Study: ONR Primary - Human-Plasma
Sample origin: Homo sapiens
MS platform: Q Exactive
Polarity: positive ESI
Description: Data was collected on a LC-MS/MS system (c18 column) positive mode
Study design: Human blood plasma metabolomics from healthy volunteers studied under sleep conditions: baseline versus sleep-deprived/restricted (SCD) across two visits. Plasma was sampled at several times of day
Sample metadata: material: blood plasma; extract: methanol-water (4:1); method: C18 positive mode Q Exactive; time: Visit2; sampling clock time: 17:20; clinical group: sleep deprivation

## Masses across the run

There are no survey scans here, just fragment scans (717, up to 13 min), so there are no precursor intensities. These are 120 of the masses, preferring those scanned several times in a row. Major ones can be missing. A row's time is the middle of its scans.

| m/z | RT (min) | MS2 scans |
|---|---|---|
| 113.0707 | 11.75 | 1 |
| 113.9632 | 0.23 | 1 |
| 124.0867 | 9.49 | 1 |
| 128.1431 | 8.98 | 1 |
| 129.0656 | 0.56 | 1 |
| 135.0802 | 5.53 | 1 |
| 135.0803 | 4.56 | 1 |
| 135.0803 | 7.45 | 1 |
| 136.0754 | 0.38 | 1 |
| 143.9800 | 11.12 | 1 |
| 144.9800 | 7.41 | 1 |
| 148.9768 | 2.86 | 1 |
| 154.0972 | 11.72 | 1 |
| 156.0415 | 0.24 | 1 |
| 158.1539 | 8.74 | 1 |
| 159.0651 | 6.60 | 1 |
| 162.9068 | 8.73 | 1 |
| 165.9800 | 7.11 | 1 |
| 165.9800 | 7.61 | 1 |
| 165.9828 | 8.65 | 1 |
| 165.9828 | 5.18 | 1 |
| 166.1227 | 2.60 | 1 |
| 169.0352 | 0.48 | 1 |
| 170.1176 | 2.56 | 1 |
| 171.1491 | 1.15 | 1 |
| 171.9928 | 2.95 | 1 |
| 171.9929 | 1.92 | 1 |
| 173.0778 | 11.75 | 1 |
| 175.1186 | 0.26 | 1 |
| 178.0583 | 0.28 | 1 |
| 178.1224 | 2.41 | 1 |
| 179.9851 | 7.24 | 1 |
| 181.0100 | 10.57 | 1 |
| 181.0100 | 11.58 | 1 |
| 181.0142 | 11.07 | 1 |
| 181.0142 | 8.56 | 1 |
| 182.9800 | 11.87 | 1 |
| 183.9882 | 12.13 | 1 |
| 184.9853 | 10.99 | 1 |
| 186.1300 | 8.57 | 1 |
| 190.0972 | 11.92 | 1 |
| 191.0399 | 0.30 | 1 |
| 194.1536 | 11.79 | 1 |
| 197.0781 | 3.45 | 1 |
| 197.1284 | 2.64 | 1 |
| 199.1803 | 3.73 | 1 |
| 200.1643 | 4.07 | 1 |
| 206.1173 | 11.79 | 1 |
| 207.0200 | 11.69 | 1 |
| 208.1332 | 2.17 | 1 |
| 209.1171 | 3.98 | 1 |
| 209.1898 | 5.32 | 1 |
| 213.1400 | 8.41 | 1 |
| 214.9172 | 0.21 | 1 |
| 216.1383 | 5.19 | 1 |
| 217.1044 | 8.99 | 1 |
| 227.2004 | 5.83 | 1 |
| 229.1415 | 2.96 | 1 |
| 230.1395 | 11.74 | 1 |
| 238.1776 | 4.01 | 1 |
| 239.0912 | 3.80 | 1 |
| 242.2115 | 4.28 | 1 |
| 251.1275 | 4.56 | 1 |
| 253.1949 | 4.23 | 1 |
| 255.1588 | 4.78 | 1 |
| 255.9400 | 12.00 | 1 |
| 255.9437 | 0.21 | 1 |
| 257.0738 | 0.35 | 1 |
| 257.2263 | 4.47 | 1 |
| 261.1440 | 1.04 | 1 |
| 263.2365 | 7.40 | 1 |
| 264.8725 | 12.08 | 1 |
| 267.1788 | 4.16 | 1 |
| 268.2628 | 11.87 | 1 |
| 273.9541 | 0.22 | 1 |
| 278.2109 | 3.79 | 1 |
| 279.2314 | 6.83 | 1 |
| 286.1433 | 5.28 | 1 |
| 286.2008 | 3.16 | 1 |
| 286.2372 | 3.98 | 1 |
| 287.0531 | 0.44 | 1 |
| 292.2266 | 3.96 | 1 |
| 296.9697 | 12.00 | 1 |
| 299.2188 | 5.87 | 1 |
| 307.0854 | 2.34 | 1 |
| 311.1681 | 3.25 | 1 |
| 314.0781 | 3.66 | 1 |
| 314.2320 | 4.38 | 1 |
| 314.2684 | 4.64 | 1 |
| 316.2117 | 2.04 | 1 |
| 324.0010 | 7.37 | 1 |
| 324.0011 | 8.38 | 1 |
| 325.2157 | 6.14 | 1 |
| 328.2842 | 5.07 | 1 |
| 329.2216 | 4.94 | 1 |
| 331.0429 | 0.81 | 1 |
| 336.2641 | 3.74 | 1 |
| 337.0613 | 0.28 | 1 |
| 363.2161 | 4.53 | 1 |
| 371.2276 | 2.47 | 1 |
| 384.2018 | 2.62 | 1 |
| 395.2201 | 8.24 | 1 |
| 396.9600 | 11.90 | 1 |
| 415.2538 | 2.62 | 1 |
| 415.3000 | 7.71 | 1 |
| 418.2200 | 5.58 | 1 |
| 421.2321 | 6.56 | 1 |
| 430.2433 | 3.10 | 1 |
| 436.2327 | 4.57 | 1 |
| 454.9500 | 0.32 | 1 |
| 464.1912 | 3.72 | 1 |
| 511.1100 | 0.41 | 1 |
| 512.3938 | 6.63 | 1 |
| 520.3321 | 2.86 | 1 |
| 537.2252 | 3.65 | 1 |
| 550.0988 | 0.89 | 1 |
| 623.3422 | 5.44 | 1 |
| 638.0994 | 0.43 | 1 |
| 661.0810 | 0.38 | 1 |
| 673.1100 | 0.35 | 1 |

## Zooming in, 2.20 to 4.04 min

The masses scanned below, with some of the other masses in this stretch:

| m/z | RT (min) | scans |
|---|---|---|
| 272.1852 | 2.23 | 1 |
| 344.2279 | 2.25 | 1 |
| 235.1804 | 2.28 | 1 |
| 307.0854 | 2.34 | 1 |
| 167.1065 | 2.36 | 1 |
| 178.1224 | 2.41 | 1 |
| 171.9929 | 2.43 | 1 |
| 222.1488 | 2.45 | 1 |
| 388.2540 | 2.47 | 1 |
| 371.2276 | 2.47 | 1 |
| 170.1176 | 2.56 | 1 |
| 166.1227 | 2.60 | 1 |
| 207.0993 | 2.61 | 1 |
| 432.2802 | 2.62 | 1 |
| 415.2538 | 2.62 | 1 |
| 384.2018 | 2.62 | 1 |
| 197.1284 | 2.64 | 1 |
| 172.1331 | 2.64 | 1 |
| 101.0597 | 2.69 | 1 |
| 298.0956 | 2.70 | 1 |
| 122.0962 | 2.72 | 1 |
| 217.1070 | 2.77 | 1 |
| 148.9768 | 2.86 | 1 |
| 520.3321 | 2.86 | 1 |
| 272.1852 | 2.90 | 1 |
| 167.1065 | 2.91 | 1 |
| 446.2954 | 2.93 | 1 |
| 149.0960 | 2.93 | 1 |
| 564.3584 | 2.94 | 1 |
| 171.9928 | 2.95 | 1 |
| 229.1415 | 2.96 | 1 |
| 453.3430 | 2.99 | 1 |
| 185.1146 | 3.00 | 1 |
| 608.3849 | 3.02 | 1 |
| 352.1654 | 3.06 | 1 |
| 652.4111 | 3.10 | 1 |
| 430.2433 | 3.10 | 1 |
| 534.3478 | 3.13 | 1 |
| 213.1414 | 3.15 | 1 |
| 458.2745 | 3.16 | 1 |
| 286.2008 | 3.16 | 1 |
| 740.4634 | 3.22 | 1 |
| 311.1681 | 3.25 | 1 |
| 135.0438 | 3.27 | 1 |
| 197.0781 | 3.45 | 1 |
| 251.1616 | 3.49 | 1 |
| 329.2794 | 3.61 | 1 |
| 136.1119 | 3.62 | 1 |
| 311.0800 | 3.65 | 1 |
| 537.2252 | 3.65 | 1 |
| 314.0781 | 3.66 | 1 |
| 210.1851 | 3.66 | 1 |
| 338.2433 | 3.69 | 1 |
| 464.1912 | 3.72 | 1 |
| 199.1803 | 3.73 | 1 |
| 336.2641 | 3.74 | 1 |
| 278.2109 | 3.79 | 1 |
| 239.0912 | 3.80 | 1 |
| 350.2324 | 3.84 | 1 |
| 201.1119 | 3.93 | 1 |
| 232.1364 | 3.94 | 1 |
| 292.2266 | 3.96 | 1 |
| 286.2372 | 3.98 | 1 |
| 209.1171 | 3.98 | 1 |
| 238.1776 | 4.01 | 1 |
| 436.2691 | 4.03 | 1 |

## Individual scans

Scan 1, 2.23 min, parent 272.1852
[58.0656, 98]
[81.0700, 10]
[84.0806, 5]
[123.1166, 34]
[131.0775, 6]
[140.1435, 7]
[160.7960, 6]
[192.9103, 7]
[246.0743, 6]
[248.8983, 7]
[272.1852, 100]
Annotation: Likely formula C14H25NO4 ([M+H]+, ion C14H26NO4+). Confidence 0.96.
Assigned peaks:
58.0656 = C3H8N+
81.0700 = C6H9+
84.0806 = C5H10N+
123.1166 = C9H15+
140.1435 = C9H18N+
272.1852 = C14H26NO4+ (precursor)
Candidates for C14H25NO4 [M+H]+, with the chance of each:
0.25 COC(=O)CCC(=O)OC1CC(C)(C)NC(C)(C)C1
0.23 CC1(C)CC(OC(=O)CCCC(=O)O)CC(C)(C)N1
0.04 CC(CC(=O)OC1CC(C)(C)NC(C)(C)C1)C(=O)O
0.48 none of these

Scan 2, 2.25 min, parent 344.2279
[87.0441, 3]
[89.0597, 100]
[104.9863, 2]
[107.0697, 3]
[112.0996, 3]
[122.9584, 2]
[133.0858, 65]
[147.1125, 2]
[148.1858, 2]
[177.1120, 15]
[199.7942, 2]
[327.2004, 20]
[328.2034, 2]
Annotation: [M+NH4]+ of C14H30O8: heptaethylene glycol, OCCOCCOCCOCCOCCOCCOCCO. Confidence 0.96. Class: Organooxygen compounds.
Assigned peaks:
89.0597 = C4H9O2+ (piece *CCOCCO)
133.0858 = C6H13O3+ (piece *CCOCCOCCO)
177.1120 = C8H17O4+ (piece *CCOCCOCCOCCO)
327.2004 = C14H31O8+
Candidates for C14H30O8 [M+NH4]+, with the chance of each:
0.96 heptaethylene glycol, OCCOCCOCCOCCOCCOCCOCCO
0.04 none of these

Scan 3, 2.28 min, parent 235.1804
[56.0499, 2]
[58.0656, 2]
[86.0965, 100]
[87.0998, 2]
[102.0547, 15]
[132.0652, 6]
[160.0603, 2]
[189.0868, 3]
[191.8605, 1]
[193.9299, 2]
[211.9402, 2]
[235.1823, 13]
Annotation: Likely formula C14H22N2O ([M+H]+, ion C14H23N2O+). Confidence 0.99.
Assigned peaks:
86.0965 = C5H12N+
235.1823 = C14H23N2O+ (precursor)

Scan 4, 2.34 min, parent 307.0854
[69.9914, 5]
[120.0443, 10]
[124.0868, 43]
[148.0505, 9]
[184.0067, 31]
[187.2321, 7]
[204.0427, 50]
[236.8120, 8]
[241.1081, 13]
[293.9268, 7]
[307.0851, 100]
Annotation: Likely formula C13H14N4O3S ([M+H]+, ion C13H15N4O3S+). Confidence 0.94. Class: Benzene and substituted derivatives.
Assigned peaks:
69.9914 = C2NO2+
120.0443 = C7H6NO+
124.0868 = C6H10N3+
148.0505 = C7H6N3O+
184.0067 = C7H6NO3S+
241.1081 = C13H13N4O+
307.0851 = C13H15N4O3S+ (precursor)
Candidates for C13H14N4O3S [M+H]+, with the chance of each:
0.45 Cc1cc(C)nc(NS(=O)(=O)c2ccc(NC=O)cc2)n1
0.11 formylsulfamethin, Cc1cc(NS(=O)(=O)c2ccc(NC=O)cc2)nc(C)n1
0.03 C=Nc1ccc(S(=O)(=O)Nc2nc(C)cc(C)n2)cc1O (in silico)
0.41 none of these

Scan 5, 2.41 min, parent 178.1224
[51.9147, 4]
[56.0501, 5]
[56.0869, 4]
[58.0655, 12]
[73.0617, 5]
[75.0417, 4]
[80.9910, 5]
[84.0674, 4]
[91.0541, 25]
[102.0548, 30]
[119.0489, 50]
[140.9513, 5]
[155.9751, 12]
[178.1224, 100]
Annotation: Composition C11H16NO+; not identified further. Confidence 1.00.
Assigned peaks:
56.0501 = C3H6N+
58.0655 = C3H8N+
91.0541 = C7H7+
119.0489 = C8H7O+
178.1224 = C11H16NO+ (precursor)
Candidates for C11H16NO [M]+, with the chance of each:
0.29 (2-formylphenyl)methyl-trimethylazanium, C[N+](C)(C)Cc1ccccc1C=O
0.17 trimethyl(phenacyl)azanium, C[N+](C)(C)CC(=O)c1ccccc1
0.06 trimethyl-(4-methylbenzoyl)azanium, Cc1ccc(C(=O)[N+](C)(C)C)cc1
0.05 [(E)-2-(4-hydroxyphenyl)ethenyl]-trimethylazanium, C[N+](C)(C)C=Cc1ccc(O)cc1
0.05 (3-formylphenyl)methyl-trimethylazanium, C[N+](C)(C)Cc1cccc(C=O)c1
0.38 none of these

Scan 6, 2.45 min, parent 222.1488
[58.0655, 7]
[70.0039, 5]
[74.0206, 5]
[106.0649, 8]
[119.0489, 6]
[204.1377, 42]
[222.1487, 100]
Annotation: Composition C13H20NO2+; not identified further. Confidence 0.99.
Assigned peaks:
58.0655 = C3H8N+
106.0649 = C7H8N+
119.0489 = C8H7O+
204.1377 = C13H18NO+
222.1487 = C13H20NO2+ (precursor)

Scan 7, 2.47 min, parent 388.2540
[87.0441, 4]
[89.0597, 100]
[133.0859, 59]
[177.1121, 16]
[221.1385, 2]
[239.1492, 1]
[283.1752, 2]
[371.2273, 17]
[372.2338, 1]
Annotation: [M+NH4]+ of C16H34O9: Octaethylene glycol, OCCOCCOCCOCCOCCOCCOCCOCCO. Confidence 0.91.
Assigned peaks:
89.0597 = C4H9O2+ (piece *CCOCCO)
133.0859 = C6H13O3+ (piece *CCOCCOCCO)
177.1121 = C8H17O4+ (piece *CCOCCOCCOCCO)
371.2273 = C16H35O9+
Candidates for C16H34O9 [M+NH4]+, with the chance of each:
0.91 Octaethylene glycol, OCCOCCOCCOCCOCCOCCOCCOCCO
0.09 none of these

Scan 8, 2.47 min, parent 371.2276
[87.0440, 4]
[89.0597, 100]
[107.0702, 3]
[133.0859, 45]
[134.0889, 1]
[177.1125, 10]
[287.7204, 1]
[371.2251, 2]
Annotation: Comes out with scan 7, and together they fit one molecule, C16H34O9, as [M+NH4]+ there and [M+H]+ here. [M+H]+ of C16H34O9: Octaethylene glycol, OCCOCCOCCOCCOCCOCCOCCOCCO. Confidence 0.92.
Assigned peaks:
87.0440 = C4H7O2+
89.0597 = C4H9O2+ (piece *CCOCCO)
133.0859 = C6H13O3+ (piece *CCOCCOCCO)
177.1125 = C8H17O4+ (piece *CCOCCOCCOCCO)
371.2251 = C16H35O9+ (precursor)
Candidates for C16H34O9 [M+H]+, with the chance of each:
0.92 Octaethylene glycol, OCCOCCOCCOCCOCCOCCOCCOCCO
0.08 none of these

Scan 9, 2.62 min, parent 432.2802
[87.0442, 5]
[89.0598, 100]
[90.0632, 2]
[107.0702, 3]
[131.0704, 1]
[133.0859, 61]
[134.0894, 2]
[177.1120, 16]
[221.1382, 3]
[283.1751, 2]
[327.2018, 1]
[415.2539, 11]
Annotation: [M+NH4]+ of C18H38O10, probably Nonaethylene glycol, OCCOCCOCCOCCOCCOCCOCCOCCOCCO. Confidence 0.88.
Assigned peaks:
87.0442 = C4H7O2+
89.0598 = C4H9O2+ (piece *CCOCCO)
133.0859 = C6H13O3+ (piece *CCOCCOCCO)
177.1120 = C8H17O4+ (piece *CCOCCOCCOCCO)
415.2539 = C18H39O10+
Candidates for C18H38O10 [M+NH4]+, with the chance of each:
0.88 Nonaethylene glycol, OCCOCCOCCOCCOCCOCCOCCOCCOCCO
0.12 none of these

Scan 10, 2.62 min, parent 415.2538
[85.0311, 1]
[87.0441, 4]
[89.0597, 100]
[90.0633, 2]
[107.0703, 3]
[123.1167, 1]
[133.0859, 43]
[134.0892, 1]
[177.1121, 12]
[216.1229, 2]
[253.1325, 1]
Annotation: Elutes with scan 9, and the two masses fit one molecule, C18H38O10, as [M+NH4]+ there and [M+H]+ here. C18H38O10, [M+H]+: Nonaethylene glycol or an isomer (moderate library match). OCCOCCOCCOCCOCCOCCOCCOCCOCCO.
Assigned peaks:
87.0441 = C4H7O2+
89.0597 = C4H9O2+
107.0703 = C4H11O3+
133.0859 = C6H13O3+
177.1121 = C8H17O4+

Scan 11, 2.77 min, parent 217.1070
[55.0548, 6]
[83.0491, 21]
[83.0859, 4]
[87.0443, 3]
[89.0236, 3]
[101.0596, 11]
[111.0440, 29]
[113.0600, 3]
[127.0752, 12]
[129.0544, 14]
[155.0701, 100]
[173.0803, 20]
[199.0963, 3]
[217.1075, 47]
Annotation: Likely formula C10H16O5 ([M+H]+, ion C10H17O5+). Confidence 0.89.
Assigned peaks:
55.0548 = C4H7+
83.0491 = C5H7O+
83.0859 = C6H11+
101.0596 = C5H9O2+
111.0440 = C6H7O2+
127.0752 = C7H11O2+
129.0544 = C6H9O3+
155.0701 = C8H11O3+
173.0803 = C8H13O4+
217.1075 = C10H17O5+ (precursor)

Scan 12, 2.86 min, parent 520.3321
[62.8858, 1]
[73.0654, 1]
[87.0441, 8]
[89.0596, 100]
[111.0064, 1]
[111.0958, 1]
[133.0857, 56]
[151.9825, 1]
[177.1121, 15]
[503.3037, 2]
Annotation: Putatively undecaethylene glycol (C22H46O12, [M+NH4]+): OCCOCCOCCOCCOCCOCCOCCOCCOCCOCCOCCO.
Assigned peaks:
73.0654 = C4H9O+
87.0441 = C4H7O2+
89.0596 = C4H9O2+ (piece *CCOCCO)
133.0857 = C6H13O3+ (piece *CCOCCOCCO)
177.1121 = C8H17O4+ (piece *CCOCCOCCOCCO)

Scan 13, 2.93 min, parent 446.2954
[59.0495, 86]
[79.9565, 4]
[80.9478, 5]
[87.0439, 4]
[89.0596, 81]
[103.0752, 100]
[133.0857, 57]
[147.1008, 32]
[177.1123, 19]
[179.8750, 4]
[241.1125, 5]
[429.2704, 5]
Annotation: [M+NH4]+ of C19H40O10, probably nonaethylene glycol monomethyl ether, COCCOCCOCCOCCOCCOCCOCCOCCOCCO. Confidence 0.74.
Assigned peaks:
59.0495 = C3H7O+
87.0439 = C4H7O2+
89.0596 = C4H9O2+
103.0752 = C5H11O2+ (piece *CCOCCOC)
133.0857 = C6H13O3+
147.1008 = C7H15O3+ (piece *CCOCCOCCOC)
177.1123 = C8H17O4+
429.2704 = C19H41O10+
Candidates for C19H40O10 [M+NH4]+, with the chance of each:
0.74 nonaethylene glycol monomethyl ether, COCCOCCOCCOCCOCCOCCOCCOCCOCCO
0.26 none of these

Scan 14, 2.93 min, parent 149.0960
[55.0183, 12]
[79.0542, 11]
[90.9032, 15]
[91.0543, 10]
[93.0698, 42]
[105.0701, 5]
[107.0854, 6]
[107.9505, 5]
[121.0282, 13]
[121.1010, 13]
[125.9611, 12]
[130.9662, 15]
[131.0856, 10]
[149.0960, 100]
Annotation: Composition C10H13O+; not identified further. Confidence 1.00.
Assigned peaks:
55.0183 = C3H3O+
79.0542 = C6H7+
91.0543 = C7H7+
93.0698 = C7H9+
105.0701 = C8H9+
107.0854 = C8H11+
121.1010 = C9H13+
131.0856 = C10H11+
149.0960 = C10H13O+ (precursor)
Candidates for C10H14O2 [M+H-H2O]+, with the chance of each:
0.04 4-cyclohexa-1,5-dien-1-ylbutanoic acid, O=C(O)CCCC1=CCCC=C1
0.96 none of these

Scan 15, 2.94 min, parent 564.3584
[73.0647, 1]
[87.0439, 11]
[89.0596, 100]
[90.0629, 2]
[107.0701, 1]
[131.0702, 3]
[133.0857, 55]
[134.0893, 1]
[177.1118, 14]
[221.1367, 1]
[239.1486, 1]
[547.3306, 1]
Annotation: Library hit: dodecaethylene glycol; C24H50O13; [M+NH4]+; OCCOCCOCCOCCOCCOCCOCCOCCOCCOCCOCCOCCO.
Assigned peaks:
73.0647 = C4H9O+
87.0439 = C4H7O2+
89.0596 = C4H9O2+ (piece *CCOCCO)
131.0702 = C6H11O3+
133.0857 = C6H13O3+ (piece *CCOCCOCCO)
177.1118 = C8H17O4+ (piece *CCOCCOCCOCCO)
547.3306 = C24H51O13+

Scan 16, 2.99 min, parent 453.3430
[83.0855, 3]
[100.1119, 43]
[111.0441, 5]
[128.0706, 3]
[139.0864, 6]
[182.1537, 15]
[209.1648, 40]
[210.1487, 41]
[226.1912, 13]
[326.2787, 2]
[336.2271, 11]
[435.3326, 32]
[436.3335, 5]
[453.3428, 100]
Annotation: Composition C24H45N4O4+; not identified further. Confidence 1.00.
Assigned peaks:
83.0855 = C6H11+
100.1119 = C6H14N+
111.0441 = C6H7O2+
128.0706 = C6H10NO2+
139.0864 = C7H11N2O+
182.1537 = C11H20NO+
209.1648 = C12H21N2O+
210.1487 = C12H20NO2+
226.1912 = C12H24N3O+
326.2787 = C18H36N3O2+
336.2271 = C18H30N3O3+
435.3326 = C24H43N4O3+
453.3428 = C24H45N4O4+ (precursor)

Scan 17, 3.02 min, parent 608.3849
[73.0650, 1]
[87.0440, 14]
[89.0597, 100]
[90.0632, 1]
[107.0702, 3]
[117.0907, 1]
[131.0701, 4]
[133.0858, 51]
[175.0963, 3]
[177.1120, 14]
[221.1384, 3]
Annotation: Formula C26H54O14, ion [M+NH4]+. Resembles HO-PEG13-OH (OCCOCCOCCOCCOCCOCCOCCOCCOCCOCCOCCOCCOCCO) but not peak for peak; possibly an isomer.
Assigned peaks:
73.0650 = C4H9O+
87.0440 = C4H7O2+
89.0597 = C4H9O2+
117.0907 = C6H13O2+
133.0858 = C6H13O3+
177.1120 = C8H17O4+
221.1384 = C10H21O5+

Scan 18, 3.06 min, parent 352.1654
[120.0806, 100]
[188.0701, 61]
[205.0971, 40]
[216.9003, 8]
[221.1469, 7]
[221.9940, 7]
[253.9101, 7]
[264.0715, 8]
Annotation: H-phe-trp-oh, NC(Cc1ccccc1)C(=O)NC(Cc1c[nH]c2ccccc12)C(=O)O or a close isomer (C20H21N3O3, [M+H]+). Confidence 0.97.
Assigned peaks:
120.0806 = C8H10N+
188.0701 = C11H10NO2+
205.0971 = C11H13N2O2+

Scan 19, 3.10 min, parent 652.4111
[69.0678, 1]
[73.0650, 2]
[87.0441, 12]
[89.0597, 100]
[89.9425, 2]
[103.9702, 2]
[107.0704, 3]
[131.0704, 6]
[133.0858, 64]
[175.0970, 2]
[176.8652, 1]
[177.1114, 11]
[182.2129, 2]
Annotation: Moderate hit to HO-PEG14-OH, OCCOCCOCCOCCOCCOCCOCCOCCOCCOCCOCCOCCOCCOCCO; C28H58O15 as [M+NH4]+. The formula is firmer than the structure.
Assigned peaks:
73.0650 = C4H9O+
87.0441 = C4H7O2+
89.0597 = C4H9O2+
131.0704 = C6H11O3+
133.0858 = C6H13O3+
175.0970 = C8H15O4+
177.1114 = C8H17O4+

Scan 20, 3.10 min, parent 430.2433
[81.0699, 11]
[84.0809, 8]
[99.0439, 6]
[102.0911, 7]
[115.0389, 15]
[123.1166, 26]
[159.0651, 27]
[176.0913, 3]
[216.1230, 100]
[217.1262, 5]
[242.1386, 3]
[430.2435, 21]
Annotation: Composition C21H36NO8+; not identified further. Confidence 0.99.
Assigned peaks:
81.0699 = C6H9+
84.0809 = C5H10N+
99.0439 = C5H7O2+
102.0911 = C5H12NO+
115.0389 = C5H7O3+
123.1166 = C9H15+
159.0651 = C7H11O4+
216.1230 = C10H18NO4+
430.2435 = C21H36NO8+ (precursor)

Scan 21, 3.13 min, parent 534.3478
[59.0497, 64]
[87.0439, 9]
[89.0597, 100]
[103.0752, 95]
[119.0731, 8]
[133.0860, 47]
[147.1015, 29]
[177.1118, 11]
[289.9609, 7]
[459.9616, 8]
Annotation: [M+NH4]+ of C23H48O12, probably COCCOCCOCCOCCOCCOCCOCCOCCOCCOCCOCCO. Confidence 0.72.
Assigned peaks:
59.0497 = C3H7O+
87.0439 = C4H7O2+
89.0597 = C4H9O2+
103.0752 = C5H11O2+ (piece *CCOCCOC)
133.0860 = C6H13O3+
147.1015 = C7H15O3+ (piece *CCOCCOCCOC)
177.1118 = C8H17O4+
Candidates for C23H48O12 [M+NH4]+, with the chance of each:
0.72 COCCOCCOCCOCCOCCOCCOCCOCCOCCOCCOCCO
0.28 none of these

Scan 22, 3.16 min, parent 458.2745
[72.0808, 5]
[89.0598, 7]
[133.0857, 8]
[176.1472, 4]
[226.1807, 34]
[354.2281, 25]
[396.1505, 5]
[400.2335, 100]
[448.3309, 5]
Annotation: Candidate ion formulas, none certain: C23H40NO8+, score 0.80. Assuming C23H40NO8+: assigned ions: 400.2335 C20H34NO7+, 354.2281 C19H32NO5+, 226.1807 C13H24NO2+, 133.0857 C6H13O3+, 89.0598 C4H9O2+.

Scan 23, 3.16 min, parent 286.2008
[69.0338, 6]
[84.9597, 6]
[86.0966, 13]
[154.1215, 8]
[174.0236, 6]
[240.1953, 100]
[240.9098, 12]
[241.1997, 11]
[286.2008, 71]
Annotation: Composition C15H28NO4+; not identified further. Confidence 1.00.
Assigned peaks:
69.0338 = C4H5O+
86.0966 = C5H12N+
154.1215 = C9H16NO+
240.1953 = C14H26NO2+
286.2008 = C15H28NO4+ (precursor)

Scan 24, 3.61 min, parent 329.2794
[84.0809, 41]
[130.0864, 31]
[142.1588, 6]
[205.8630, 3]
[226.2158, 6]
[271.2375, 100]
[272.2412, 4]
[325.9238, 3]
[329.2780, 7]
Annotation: [M+H]+ of C18H36N2O3; a weak lead is CCCCCCCCC(C)NCCCCC(NC(C)=O)C(=O)O or something close to it. Confidence 0.62.
Assigned peaks:
84.0809 = C5H10N+
130.0864 = C6H12NO2+
142.1588 = C9H20N+
226.2158 = C14H28NO+
271.2375 = C15H31N2O2+
329.2780 = C18H37N2O3+ (precursor)

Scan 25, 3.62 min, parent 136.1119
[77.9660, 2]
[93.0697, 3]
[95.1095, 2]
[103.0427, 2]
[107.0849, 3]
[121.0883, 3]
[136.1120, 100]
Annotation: Composition C9H14N+; not identified further. Confidence 1.00.
Assigned peaks:
93.0697 = C7H9+
107.0849 = C8H11+
121.0883 = C8H11N+•
136.1120 = C9H14N+ (precursor)

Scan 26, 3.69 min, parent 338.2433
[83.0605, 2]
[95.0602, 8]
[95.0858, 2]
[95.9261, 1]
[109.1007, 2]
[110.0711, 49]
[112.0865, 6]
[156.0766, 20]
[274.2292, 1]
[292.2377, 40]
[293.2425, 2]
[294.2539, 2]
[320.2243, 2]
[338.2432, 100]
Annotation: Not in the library, but it fragments like a known compound (CCCCCCCCC(C)NC(Cc1cnc[nH]1)C(=O)O) offset by +42.0106 = +C2H2O. That gives C18H31N3O3 ([M+H]+).
Assigned peaks:
83.0605 = C4H7N2+
95.0602 = C5H7N2+
110.0711 = C5H8N3+
112.0865 = C5H10N3+
156.0766 = C6H10N3O2+
292.2377 = C17H30N3O+
294.2539 = C17H32N3O+
338.2432 = C18H32N3O3+ (precursor)

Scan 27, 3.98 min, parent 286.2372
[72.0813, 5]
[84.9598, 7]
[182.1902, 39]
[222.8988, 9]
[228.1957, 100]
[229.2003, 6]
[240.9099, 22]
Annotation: Tentative composition C16H32NO3+. Confidence 0.87.
Assigned peaks:
72.0813 = C4H10N+
182.1902 = C12H24N+
228.1957 = C13H26NO2+

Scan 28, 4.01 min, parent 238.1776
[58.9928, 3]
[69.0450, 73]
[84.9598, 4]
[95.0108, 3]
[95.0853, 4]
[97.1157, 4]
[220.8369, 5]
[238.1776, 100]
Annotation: No confident match or formula.

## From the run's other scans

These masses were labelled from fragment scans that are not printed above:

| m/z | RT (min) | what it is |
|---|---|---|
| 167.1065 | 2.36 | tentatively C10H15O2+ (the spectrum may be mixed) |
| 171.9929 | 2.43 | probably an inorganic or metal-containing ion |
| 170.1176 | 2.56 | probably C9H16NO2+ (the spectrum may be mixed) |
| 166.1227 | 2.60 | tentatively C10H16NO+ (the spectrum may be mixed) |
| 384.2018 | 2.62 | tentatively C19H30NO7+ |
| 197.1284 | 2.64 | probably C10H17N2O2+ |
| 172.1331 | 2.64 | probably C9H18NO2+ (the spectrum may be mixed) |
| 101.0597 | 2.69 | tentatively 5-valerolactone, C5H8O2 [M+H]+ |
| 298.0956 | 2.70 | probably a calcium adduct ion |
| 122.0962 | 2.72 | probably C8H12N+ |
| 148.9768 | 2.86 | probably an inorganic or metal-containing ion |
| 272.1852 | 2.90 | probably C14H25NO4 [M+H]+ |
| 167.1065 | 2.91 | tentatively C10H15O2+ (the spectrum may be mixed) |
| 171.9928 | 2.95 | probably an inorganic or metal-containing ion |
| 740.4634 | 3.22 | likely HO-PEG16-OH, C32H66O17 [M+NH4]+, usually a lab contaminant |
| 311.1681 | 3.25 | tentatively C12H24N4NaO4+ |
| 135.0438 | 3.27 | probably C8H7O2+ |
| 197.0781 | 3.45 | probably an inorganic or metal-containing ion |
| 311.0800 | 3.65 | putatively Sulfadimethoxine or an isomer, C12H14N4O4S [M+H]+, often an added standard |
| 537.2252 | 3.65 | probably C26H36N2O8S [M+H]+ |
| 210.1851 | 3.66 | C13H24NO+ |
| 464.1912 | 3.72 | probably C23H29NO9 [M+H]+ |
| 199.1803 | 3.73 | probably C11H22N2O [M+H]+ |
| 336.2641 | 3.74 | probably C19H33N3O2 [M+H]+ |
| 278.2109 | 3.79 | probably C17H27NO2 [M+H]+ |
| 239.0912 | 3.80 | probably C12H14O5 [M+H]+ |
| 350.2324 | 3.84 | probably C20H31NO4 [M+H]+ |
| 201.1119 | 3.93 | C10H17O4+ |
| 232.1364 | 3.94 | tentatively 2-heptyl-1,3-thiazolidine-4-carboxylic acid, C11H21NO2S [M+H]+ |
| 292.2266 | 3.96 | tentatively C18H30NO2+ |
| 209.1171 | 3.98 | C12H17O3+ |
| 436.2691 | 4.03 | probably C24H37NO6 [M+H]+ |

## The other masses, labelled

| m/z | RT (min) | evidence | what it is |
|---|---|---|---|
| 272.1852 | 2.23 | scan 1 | probably C14H25NO4 [M+H]+ |
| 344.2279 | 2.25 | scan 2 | heptaethylene glycol, C14H30O8 [M+NH4]+, usually a lab contaminant |
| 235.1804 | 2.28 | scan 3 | probably C14H22N2O [M+H]+ |
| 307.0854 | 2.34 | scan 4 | probably C13H14N4O3S [M+H]+ |
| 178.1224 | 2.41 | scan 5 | C11H16NO+ |
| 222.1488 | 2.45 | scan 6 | C13H20NO2+ |
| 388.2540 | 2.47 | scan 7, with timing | probably [M+NH4]+ of the molecule that gives 371.2276 (Octaethylene glycol), usually a lab contaminant |
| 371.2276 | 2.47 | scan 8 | Octaethylene glycol, C16H34O9 [M+H]+, usually a lab contaminant |
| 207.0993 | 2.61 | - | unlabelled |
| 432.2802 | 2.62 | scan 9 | likely Nonaethylene glycol, C18H38O10 [M+NH4]+, usually a lab contaminant |
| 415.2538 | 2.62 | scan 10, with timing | probably [M+H]+ of the molecule that gives 432.2802 (likely Nonaethylene glycol), usually a lab contaminant |
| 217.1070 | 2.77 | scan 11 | probably C10H16O5 [M+H]+ |
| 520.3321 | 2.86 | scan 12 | putatively undecaethylene glycol, C22H46O12 [M+NH4]+, usually a lab contaminant |
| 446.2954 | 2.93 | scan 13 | likely nonaethylene glycol monomethyl ether, C19H40O10 [M+NH4]+, usually a lab contaminant |
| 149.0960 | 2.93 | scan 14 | C10H13O+ |
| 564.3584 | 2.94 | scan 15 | putatively dodecaethylene glycol, C24H50O13 [M+NH4]+, usually a lab contaminant |
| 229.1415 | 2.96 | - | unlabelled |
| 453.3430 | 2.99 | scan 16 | C24H45N4O4+ |
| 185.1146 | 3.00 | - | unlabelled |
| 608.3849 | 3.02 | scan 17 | tentatively HO-PEG13-OH or an isomer, C26H54O14 [M+NH4]+, usually a lab contaminant |
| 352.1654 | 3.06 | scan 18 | H-phe-trp-oh or an isomer, C20H21N3O3 [M+H]+ |
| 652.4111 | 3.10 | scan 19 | tentatively HO-PEG14-OH or an isomer, C28H58O15 [M+NH4]+, usually a lab contaminant |
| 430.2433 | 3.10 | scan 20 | C21H36NO8+ |
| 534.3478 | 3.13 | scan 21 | likely COCCOCCOCCOCCOCCOCCOCCOCCOCCOCCOCCO, C23H48O12 [M+NH4]+, usually a lab contaminant |
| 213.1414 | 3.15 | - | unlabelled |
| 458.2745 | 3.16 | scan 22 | unlabelled |
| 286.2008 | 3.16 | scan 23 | C15H28NO4+ |
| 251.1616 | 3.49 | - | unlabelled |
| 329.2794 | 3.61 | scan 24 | tentatively CCCCCCCCC(C)NCCCCC(NC(C)=O)C(=O)O or an isomer, C18H36N2O3 [M+H]+ |
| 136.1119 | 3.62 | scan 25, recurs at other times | C9H14N+ (perhaps background, or a peak's tail) |
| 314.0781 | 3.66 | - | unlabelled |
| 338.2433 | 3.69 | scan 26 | probably C18H31N3O3 [M+H]+ |
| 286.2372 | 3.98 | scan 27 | tentatively C16H32NO3+ |
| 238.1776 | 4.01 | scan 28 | unlabelled |

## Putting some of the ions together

- At 2.47 min, 2 masses probably come from one molecule, Octaethylene glycol (C16H34O9), usually a lab contaminant: 371.2276 [M+H]+ and 388.2540 [M+NH4]+.
- At 2.62 min, 2 masses probably come from one molecule, likely Nonaethylene glycol (C18H38O10), usually a lab contaminant: 432.2802 [M+NH4]+ and 415.2538 [M+H]+.